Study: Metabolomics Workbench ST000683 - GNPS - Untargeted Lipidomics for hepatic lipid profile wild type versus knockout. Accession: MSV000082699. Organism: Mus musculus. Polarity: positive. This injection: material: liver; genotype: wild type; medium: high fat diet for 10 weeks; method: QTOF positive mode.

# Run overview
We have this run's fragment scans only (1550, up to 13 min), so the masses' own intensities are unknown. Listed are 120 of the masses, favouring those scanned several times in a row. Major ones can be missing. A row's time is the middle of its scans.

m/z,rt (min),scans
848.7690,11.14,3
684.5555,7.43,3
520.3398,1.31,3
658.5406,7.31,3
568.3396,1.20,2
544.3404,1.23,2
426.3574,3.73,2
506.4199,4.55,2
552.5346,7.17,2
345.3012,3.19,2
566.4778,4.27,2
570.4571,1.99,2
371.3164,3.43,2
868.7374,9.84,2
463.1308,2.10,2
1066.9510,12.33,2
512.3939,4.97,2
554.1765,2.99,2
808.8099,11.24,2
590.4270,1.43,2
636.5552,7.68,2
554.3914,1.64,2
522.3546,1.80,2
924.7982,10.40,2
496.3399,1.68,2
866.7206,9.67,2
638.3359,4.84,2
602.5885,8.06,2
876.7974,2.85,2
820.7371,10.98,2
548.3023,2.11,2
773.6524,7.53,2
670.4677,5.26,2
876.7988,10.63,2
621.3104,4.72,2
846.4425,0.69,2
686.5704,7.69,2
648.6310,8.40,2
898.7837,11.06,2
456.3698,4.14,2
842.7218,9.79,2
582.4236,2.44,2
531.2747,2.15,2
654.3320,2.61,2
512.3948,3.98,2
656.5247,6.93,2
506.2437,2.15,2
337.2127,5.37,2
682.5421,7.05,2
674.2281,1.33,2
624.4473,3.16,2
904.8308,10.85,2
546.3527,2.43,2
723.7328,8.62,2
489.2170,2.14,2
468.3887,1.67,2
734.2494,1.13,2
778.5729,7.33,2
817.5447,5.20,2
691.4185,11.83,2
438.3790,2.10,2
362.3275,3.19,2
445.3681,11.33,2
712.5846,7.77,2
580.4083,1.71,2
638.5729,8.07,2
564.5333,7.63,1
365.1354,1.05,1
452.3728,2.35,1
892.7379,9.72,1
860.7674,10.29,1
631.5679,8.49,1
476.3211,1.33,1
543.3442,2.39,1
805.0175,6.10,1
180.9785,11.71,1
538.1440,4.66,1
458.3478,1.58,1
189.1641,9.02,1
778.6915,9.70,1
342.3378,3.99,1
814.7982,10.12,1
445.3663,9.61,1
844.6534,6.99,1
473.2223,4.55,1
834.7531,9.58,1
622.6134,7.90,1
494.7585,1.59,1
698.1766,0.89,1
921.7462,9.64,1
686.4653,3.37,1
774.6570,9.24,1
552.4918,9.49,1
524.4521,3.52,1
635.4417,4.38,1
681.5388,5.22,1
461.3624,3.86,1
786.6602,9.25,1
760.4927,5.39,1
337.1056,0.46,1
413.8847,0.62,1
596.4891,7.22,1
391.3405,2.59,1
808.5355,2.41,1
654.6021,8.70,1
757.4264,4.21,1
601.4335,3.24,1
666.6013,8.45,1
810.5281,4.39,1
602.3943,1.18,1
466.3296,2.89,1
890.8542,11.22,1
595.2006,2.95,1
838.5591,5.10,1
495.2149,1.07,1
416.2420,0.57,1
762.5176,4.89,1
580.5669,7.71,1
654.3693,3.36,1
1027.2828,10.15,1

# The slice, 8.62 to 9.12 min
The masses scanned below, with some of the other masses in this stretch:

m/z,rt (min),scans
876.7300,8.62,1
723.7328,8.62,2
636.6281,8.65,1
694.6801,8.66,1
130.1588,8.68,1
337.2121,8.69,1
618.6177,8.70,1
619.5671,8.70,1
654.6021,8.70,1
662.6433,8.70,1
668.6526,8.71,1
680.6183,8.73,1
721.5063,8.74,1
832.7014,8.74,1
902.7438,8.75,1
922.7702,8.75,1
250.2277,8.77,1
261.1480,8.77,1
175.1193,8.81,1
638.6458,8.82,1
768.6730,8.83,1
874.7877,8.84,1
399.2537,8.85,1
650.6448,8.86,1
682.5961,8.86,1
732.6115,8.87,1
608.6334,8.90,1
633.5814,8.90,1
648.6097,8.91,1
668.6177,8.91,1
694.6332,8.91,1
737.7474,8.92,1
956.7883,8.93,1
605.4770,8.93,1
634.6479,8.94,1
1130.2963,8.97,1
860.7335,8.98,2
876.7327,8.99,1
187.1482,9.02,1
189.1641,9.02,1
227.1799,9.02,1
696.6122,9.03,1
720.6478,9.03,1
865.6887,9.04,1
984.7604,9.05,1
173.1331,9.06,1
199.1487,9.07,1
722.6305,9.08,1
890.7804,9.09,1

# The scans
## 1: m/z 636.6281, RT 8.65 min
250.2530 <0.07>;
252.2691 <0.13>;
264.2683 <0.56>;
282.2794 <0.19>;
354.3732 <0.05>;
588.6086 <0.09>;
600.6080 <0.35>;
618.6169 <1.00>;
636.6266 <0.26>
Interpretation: [M+H]+ of Cer 18:1;O2/23:0, C41H81NO3 (rule-based lipid annotation).
Assigned peaks: m/z 250.2530 C17H32N+; m/z 252.2691 C17H34N+; m/z 264.2683 C18H34N+; m/z 282.2794 C18H36NO+; m/z 354.3732 C23H48NO+; m/z 588.6086 C40H78NO+ (CH4O2 lost); m/z 600.6080 C41H78NO+ (2 H2O lost); m/z 618.6169 C41H80NO2+ (H2O lost); m/z 636.6266 C41H82NO3+ precursor

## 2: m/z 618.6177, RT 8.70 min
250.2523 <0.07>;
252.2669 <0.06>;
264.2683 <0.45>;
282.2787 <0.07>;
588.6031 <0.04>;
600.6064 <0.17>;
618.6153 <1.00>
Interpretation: Elutes with scan 1, and together they fit one molecule, C41H81NO3, as [M+H]+ there and [M+H-H2O]+ here. The ion is then C41H80NO2+.
Assigned peaks: m/z 250.2523 C17H32N+; m/z 264.2683 C18H34N+; m/z 282.2787 C18H36NO+; m/z 600.6064 C41H78NO+ (H2O lost); m/z 618.6153 C41H80NO2+ precursor

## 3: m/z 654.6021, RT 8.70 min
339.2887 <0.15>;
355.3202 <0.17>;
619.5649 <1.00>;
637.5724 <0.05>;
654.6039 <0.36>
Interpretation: Likely formula C40H76O5 ([M+NH4]+, ion C40H80NO5+). (p = 0.99). Likely class: Glycerolipids.
Assigned peaks: m/z 339.2887 C21H39O3+; m/z 355.3202 C22H43O3+; m/z 619.5649 C40H75O4+ (H2O + NH3 lost); m/z 654.6039 C40H80NO5+ precursor

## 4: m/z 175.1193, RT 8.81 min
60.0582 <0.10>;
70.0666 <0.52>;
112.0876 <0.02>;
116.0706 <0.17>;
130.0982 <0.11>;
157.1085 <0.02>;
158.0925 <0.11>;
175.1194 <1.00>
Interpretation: C6H14N4O2, seen as [M+H]+. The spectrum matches Arginine, N=C(N)NCCCC(N)C(=O)O (MSI level 2). (Organic acids and derivatives / Carboxylic acids and derivatives).
Assigned peaks: m/z 112.0876 C5H10N3+ (CH5NO2 lost); m/z 116.0706 C5H10NO2+ (piece *CCCC(N)C(=O)O); m/z 130.0982 C5H12N3O+ (CH3NO lost); m/z 157.1085 C6H13N4O+ (H2O lost); m/z 158.0925 C6H12N3O2+ (NH3 lost); m/z 175.1194 C6H15N4O2+ precursor

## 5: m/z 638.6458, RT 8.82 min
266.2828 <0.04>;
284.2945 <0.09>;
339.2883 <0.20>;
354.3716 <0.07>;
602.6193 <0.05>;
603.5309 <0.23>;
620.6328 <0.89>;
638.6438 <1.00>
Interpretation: Likely formula C41H83NO3 ([M+H]+, ion C41H84NO3+). (p = 0.99). Likely class: Sphingolipids.
Assigned peaks: m/z 266.2828 C18H36N+; m/z 284.2945 C18H38NO+; m/z 339.2883 C21H39O3+; m/z 354.3716 C23H48NO+; m/z 620.6328 C41H82NO2+ (H2O lost); m/z 638.6438 C41H84NO3+ precursor

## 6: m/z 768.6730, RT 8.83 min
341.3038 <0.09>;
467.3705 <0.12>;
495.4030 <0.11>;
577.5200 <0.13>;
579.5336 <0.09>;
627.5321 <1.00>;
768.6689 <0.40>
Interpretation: Best ion formula, uncertain: C46H90NO7+. A better scan would help confirm this.

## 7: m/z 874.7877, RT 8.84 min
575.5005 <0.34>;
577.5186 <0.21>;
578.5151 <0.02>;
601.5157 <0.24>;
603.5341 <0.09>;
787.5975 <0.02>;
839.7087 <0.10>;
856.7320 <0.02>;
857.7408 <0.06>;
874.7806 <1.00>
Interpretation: Lipid: TG 52:3 (C55H100O6, [M+NH4]+).
Assigned peaks: m/z 575.5005 C37H67O4+; m/z 577.5186 C37H69O4+; m/z 578.5151 C36H68NO4+; m/z 601.5157 C39H69O4+; m/z 603.5341 C39H71O4+; m/z 874.7806 C55H104NO6+ precursor

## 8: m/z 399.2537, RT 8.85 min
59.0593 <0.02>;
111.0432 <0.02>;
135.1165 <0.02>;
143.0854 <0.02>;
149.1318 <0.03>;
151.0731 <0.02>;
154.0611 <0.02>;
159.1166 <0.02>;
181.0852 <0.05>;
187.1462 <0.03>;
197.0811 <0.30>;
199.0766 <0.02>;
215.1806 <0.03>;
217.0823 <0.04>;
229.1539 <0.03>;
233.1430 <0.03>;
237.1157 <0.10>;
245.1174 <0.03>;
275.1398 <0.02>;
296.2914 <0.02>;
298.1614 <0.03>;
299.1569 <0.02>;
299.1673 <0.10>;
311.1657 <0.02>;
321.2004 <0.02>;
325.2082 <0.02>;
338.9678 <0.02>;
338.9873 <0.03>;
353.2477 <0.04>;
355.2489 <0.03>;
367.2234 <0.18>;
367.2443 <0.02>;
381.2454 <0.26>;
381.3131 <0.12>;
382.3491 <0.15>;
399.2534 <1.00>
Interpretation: Best ion formula, uncertain: C25H35O4+.

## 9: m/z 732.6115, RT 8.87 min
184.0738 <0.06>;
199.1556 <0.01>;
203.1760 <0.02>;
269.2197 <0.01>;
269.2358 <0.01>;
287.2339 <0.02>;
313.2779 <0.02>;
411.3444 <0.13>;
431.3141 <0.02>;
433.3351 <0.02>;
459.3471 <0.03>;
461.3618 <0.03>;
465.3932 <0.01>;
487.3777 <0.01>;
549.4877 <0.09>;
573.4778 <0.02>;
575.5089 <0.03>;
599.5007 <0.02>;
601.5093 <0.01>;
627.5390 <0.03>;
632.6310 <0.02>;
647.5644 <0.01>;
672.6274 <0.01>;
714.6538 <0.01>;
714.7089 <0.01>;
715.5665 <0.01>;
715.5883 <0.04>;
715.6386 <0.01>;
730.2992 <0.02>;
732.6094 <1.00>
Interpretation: Precursor ion composition C45H82NO6+; no structure assigned.
Assigned peaks: m/z 313.2779 C22H35N+•; m/z 431.3141 C27H43O4+; m/z 459.3471 C29H47O4+; m/z 461.3618 C29H49O4+; m/z 465.3932 C29H53O4+; m/z 487.3777 C31H51O4+; m/z 549.4877 C35H65O4+; m/z 573.4778 C36H63NO4+•; m/z 599.5007 C39H67O4+; m/z 632.6310 C42H82NO2+ (C3O4 lost); m/z 715.5883 C45H79O6+ (NH3 lost); m/z 732.6094 C45H82NO6+ precursor

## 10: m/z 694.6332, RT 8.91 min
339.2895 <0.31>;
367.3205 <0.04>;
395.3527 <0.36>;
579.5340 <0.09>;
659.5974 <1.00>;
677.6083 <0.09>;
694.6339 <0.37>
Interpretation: diacylglycerol; DG 18:1_22:1; C43H80O5; [M+NH4]+.
Assigned peaks: m/z 339.2895 C21H39O3+; m/z 367.3205 C23H43O3+; m/z 395.3527 C25H47O3+; m/z 579.5340 C37H71O4+; m/z 659.5974 C43H79O4+ (H2O + NH3 lost); m/z 677.6083 C43H81O5+ (NH3 lost); m/z 694.6339 C43H84NO5+ precursor

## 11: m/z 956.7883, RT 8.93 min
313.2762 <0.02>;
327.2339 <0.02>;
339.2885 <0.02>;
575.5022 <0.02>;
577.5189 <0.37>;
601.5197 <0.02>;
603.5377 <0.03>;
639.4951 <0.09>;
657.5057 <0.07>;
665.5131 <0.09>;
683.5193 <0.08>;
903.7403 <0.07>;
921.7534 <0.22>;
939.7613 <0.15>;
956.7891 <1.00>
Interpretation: Best ion formula, uncertain: C59H106NO8+.
Assigned peaks: m/z 327.2339 C22H31O2+; m/z 339.2885 C21H39O3+; m/z 575.5022 C37H67O4+; m/z 577.5189 C37H69O4+; m/z 601.5197 C39H69O4+; m/z 603.5377 C39H71O4+; m/z 639.4951 C41H67O5+; m/z 657.5057 C41H69O6+; m/z 903.7403 C59H99O6+ (2 H2O + NH3 lost); m/z 921.7534 C59H101O7+ (H2O + NH3 lost); m/z 939.7613 C59H103O8+ (NH3 lost); m/z 956.7891 C59H106NO8+ precursor

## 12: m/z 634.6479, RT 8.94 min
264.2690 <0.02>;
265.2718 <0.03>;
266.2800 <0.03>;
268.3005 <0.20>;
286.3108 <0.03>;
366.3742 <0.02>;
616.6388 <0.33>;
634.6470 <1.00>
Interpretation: Ion formula C42H84NO2+; adduct and structure open. (p = 1.00).
Assigned peaks: m/z 264.2690 C18H34N+; m/z 268.3005 C18H38N+; m/z 286.3108 C18H40NO+; m/z 366.3742 C24H48NO+; m/z 616.6388 C42H82NO+ (H2O lost); m/z 634.6470 C42H84NO2+ precursor

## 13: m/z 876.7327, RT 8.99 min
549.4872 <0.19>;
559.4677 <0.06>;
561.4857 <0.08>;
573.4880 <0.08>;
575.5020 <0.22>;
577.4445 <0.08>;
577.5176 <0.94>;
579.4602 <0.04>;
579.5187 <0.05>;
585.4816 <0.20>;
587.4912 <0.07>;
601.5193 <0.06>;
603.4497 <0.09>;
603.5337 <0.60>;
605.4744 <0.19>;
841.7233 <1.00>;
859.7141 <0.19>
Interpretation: Best ion formula, uncertain: C53H98NO8+. A better scan would help confirm this. (p = 0.75).
Assigned peaks: m/z 549.4872 C35H65O4+; m/z 561.4857 C36H65O4+; m/z 573.4880 C37H65O4+; m/z 575.5020 C37H67O4+; m/z 577.4445 C35H61O6+; m/z 577.5176 C37H69O4+; m/z 579.4602 C35H63O6+; m/z 587.4912 C34H67O7+; m/z 601.5193 C39H69O4+; m/z 603.5337 C39H71O4+; m/z 605.4744 C37H65O6+

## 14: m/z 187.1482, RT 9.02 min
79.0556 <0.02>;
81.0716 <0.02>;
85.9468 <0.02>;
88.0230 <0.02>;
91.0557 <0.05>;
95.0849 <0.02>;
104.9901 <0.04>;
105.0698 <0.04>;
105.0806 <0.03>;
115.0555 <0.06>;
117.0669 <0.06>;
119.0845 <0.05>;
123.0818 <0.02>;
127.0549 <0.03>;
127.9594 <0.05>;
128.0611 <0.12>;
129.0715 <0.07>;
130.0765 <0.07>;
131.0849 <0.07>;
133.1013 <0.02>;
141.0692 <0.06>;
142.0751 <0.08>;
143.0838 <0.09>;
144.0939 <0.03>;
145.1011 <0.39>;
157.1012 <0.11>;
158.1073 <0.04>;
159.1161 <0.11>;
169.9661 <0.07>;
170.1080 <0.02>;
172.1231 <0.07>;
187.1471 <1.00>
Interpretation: Best ion formula, uncertain: C14H19+. The call may need more than this one scan.

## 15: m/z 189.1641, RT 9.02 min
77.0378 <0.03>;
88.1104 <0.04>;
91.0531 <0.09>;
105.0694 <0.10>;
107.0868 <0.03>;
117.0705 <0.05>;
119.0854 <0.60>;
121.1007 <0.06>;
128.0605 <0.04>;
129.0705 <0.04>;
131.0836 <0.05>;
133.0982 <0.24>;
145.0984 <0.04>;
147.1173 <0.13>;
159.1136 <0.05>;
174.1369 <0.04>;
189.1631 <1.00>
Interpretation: Ion formula C14H21+; adduct and structure open. A better scan would help confirm this. (p = 0.98).
Assigned peaks: m/z 77.0378 C6H5+; m/z 105.0694 C8H9+ (C6H12 lost); m/z 117.0705 C9H9+ (C5H12 lost); m/z 119.0854 C9H11+ (C5H10 lost); m/z 121.1007 C9H13+ (C5H8 lost); m/z 147.1173 C11H15+ (C3H6 lost); m/z 189.1631 C14H21+ precursor

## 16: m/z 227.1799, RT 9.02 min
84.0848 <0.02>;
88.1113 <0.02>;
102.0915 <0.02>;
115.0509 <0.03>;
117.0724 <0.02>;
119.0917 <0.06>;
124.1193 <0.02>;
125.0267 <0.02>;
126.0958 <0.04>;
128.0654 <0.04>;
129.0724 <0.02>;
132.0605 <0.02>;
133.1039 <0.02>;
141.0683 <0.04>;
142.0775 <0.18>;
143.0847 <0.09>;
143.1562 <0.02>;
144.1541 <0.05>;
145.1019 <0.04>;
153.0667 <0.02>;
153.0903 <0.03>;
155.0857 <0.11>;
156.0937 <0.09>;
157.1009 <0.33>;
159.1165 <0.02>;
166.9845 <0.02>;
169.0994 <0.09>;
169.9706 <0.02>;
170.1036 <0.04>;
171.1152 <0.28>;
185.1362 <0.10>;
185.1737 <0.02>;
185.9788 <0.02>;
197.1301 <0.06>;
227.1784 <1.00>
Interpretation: Best ion formula, uncertain: C17H23+. A better scan would help confirm this. (p = 0.81).
Assigned peaks: m/z 142.0775 C11H10+•; m/z 143.0847 C11H11+ (C6H12 lost); m/z 145.1019 C11H13+ (C6H10 lost); m/z 155.0857 C12H11+ (C5H12 lost); m/z 156.0937 C12H12+•; m/z 157.1009 C12H13+ (C5H10 lost); m/z 159.1165 C12H15+ (C5H8 lost); m/z 227.1784 C17H23+ precursor

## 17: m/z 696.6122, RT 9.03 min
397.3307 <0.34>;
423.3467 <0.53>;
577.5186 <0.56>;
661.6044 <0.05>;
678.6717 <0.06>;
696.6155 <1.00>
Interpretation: Likely formula C42H78O6 ([M+NH4]+, ion C42H82NO6+). (p = 0.97). Likely class: Glycerolipids.
Assigned peaks: m/z 397.3307 C24H45O4+; m/z 423.3467 C26H47O4+; m/z 577.5186 C37H69O4+; m/z 696.6155 C42H82NO6+ precursor

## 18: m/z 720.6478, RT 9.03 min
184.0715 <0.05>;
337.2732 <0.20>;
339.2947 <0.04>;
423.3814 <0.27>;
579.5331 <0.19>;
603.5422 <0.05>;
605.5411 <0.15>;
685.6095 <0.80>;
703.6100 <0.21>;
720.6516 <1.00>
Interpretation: Ion formula C45H86NO5+; adduct and structure open. (p = 1.00). Likely class: Glycerolipids.
Assigned peaks: m/z 337.2732 C21H37O3+; m/z 423.3814 C27H51O3+; m/z 579.5331 C37H71O4+; m/z 605.5411 C38H71NO4+•; m/z 685.6095 C45H81O4+ (H2O + NH3 lost); m/z 720.6516 C45H86NO5+ precursor

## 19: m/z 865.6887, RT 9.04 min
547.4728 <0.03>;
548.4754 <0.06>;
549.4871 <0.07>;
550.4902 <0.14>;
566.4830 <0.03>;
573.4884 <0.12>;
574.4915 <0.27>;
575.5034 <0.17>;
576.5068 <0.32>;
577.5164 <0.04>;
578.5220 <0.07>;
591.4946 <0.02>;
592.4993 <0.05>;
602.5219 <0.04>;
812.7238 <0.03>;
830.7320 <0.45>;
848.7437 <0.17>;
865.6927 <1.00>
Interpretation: Ion formula C53H94NaO7+; adduct and structure open. (p = 0.97). Likely class: Glycerolipids. This ion alone may not settle the call.
Assigned peaks: m/z 591.4946 C35H68NaO5+; m/z 865.6927 C53H94NaO7+ precursor

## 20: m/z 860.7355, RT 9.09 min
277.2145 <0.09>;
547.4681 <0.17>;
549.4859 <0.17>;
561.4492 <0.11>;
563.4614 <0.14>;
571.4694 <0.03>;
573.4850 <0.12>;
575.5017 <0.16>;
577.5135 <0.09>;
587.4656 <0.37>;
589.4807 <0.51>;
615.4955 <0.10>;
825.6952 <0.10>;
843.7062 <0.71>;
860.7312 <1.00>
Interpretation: Best ion formula, uncertain: C53H98NO7+.
Assigned peaks: m/z 549.4859 C35H65O4+; m/z 561.4492 C35H61O5+; m/z 571.4694 C37H63O4+; m/z 573.4850 C37H65O4+; m/z 575.5017 C37H67O4+; m/z 587.4656 C37H63O5+; m/z 589.4807 C37H65O5+; m/z 615.4955 C39H67O5+; m/z 825.6952 C53H93O6+ (H2O + NH3 lost); m/z 843.7062 C53H95O7+ (NH3 lost); m/z 860.7312 C53H98NO7+ precursor

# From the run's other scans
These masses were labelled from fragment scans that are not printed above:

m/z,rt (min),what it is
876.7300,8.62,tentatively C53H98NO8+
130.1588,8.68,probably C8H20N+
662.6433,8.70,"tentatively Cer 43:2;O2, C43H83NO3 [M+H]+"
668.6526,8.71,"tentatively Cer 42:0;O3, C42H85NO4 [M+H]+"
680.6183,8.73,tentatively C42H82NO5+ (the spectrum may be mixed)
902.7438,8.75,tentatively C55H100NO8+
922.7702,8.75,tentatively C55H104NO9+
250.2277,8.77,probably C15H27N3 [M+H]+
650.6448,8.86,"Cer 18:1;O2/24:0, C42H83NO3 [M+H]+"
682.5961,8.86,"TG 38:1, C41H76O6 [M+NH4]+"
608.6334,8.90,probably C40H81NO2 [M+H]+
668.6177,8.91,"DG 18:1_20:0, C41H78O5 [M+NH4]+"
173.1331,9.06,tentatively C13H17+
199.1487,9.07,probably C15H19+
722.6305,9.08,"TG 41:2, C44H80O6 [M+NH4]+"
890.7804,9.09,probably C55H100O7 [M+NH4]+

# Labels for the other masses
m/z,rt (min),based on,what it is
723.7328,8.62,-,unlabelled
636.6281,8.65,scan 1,"Cer 18:1;O2/23:0, C41H81NO3 [M+H]+"
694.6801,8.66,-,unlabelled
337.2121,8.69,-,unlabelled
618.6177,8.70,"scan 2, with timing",probably [M+H-H2O]+ of the molecule that gives 636.6281 (Cer 18:1;O2/23:0)
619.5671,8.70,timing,probably [M+H-H2O]+ of the molecule that gives 654.6021 (C40H76O5)
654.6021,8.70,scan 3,probably C40H76O5 [M+NH4]+
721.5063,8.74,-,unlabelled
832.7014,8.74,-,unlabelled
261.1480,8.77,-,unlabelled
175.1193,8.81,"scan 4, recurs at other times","putatively Arginine, C6H14N4O2 [M+H]+ (perhaps background, or a peak's tail)"
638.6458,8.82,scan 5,probably C41H83NO3 [M+H]+
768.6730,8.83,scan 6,tentatively C46H90NO7+
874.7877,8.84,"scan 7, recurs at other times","TG 52:3, C55H100O6 [M+NH4]+ (perhaps background, or a peak's tail)"
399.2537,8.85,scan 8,tentatively C25H35O4+
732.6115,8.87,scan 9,C45H82NO6+
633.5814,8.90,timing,probably [M+H-H2O]+ of the molecule that gives 668.6177 (DG 18:1_20:0)
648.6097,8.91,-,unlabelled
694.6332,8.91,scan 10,"DG 18:1_22:1, C43H80O5 [M+NH4]+"
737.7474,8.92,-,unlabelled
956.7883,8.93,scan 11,tentatively C59H106NO8+
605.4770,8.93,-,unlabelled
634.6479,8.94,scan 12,C42H84NO2+
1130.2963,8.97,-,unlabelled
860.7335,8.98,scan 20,tentatively C53H98NO7+
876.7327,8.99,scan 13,tentatively C53H98NO8+
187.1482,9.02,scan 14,tentatively C14H19+
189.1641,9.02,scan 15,probably C14H21+
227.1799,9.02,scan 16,tentatively C17H23+
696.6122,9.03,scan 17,probably C42H78O6 [M+NH4]+
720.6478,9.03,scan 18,C45H86NO5+
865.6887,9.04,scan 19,probably C53H94NaO7+
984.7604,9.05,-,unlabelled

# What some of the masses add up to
- At 8.65 min, 2 masses probably come from one molecule, Cer 18:1;O2/23:0 (C41H81NO3): 636.6281 [M+H]+ and 618.6177 [M+H-H2O]+.
- At 8.70 min, 2 masses probably come from one molecule, C40H76O5: 654.6021 [M+NH4]+ and 619.5671 [M+H-H2O]+.
- At 8.91 min, 2 masses probably come from one molecule, DG 18:1_20:0 (C41H78O5): 668.6177 [M+NH4]+ and 633.5814 [M+H-H2O]+.